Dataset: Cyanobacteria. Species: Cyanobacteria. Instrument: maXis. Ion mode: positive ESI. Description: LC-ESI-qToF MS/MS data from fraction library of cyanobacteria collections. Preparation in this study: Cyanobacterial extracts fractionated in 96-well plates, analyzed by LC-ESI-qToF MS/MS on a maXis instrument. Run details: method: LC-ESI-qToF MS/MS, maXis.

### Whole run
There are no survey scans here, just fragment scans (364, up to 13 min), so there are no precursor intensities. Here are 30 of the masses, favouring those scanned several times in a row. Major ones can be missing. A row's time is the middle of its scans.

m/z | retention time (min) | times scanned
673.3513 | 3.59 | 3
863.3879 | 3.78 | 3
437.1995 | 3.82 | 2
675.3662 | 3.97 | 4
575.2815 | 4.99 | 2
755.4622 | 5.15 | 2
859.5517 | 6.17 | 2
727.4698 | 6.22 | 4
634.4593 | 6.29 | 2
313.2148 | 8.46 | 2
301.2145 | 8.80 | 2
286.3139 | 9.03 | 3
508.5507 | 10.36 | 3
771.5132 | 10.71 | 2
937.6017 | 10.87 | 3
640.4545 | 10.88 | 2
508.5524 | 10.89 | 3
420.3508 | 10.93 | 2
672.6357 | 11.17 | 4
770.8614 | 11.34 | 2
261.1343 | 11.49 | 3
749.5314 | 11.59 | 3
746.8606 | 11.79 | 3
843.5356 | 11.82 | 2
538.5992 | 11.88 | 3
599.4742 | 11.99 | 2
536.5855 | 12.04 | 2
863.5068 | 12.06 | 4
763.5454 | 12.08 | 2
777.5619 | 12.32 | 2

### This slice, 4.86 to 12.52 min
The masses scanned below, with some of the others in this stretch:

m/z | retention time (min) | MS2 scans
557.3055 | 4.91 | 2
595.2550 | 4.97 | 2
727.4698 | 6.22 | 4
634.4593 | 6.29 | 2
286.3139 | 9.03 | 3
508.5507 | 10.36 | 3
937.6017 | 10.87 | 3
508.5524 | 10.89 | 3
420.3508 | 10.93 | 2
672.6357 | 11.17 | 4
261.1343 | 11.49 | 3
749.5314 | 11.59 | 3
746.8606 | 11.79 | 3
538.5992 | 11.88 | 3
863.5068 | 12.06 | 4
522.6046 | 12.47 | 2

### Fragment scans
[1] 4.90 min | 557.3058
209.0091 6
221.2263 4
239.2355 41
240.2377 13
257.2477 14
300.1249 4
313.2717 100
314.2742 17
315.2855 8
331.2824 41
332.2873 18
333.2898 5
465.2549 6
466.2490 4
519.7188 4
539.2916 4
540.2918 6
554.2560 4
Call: Ion C25H49O11S+, likely [M+H]+ of C25H48O11S; structure open. Confidence 0.92. Class: Glycerolipids. A better scan would help confirm this.
Peak formulas, by exact mass:
- 465.2549 = C22H41O8S+ (C3H8O3 lost)
- 331.2824 = C19H39O4+
- 315.2855 = C19H39O3+
- 313.2717 = C19H37O3+
- 257.2477 = C16H33O2+
- 239.2355 = C16H31O+

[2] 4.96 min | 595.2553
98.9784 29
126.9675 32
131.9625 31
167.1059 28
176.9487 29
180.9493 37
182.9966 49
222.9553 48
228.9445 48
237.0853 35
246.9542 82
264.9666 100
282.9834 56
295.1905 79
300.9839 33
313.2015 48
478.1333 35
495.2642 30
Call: Ion formula probably C25H48KO11S+. This ion alone may not settle the call.

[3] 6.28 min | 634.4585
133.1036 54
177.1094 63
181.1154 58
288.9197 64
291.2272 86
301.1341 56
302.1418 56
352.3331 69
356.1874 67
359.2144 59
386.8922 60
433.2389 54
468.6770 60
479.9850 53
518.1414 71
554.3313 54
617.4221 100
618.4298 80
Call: Ion formula probably C33H64NO10+. A better scan would help confirm this. Some main peaks are unassigned, so the spectrum may be mixed.

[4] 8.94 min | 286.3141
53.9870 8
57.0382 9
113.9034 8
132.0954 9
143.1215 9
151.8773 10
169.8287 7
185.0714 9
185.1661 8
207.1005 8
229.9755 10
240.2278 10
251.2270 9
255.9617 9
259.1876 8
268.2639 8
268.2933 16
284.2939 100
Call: Composition C18H40NO+; not identified further. A better scan would help confirm this.

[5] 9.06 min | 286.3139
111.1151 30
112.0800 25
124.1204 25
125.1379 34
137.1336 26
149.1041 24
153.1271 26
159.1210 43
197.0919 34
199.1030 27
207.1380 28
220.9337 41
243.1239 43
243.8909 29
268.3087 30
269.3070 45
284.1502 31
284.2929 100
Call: Ion formula probably C18H40NO+. A better scan would help confirm this.

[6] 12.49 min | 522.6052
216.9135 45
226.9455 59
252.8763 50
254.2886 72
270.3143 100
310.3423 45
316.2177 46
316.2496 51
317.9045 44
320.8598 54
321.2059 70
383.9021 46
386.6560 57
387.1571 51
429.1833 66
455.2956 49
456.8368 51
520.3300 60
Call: Reads as inorganic or metal-containing ion. A better scan would help confirm this. Confidence 0.59.

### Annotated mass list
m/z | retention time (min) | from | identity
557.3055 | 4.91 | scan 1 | probably C25H48O11S [M+H]+
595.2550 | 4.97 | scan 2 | tentatively C25H48KO11S+
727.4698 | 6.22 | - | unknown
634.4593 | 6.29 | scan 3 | tentatively C33H64NO10+ (the spectrum may be mixed)
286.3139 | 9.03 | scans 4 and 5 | probably C18H40NO+
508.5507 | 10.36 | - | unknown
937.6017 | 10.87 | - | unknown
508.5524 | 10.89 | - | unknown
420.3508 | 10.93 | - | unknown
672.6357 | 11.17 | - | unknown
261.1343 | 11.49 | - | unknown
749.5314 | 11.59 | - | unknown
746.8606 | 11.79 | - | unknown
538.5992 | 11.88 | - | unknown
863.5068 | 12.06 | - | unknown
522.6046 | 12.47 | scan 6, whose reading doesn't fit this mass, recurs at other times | unknown (perhaps background, or a peak's tail)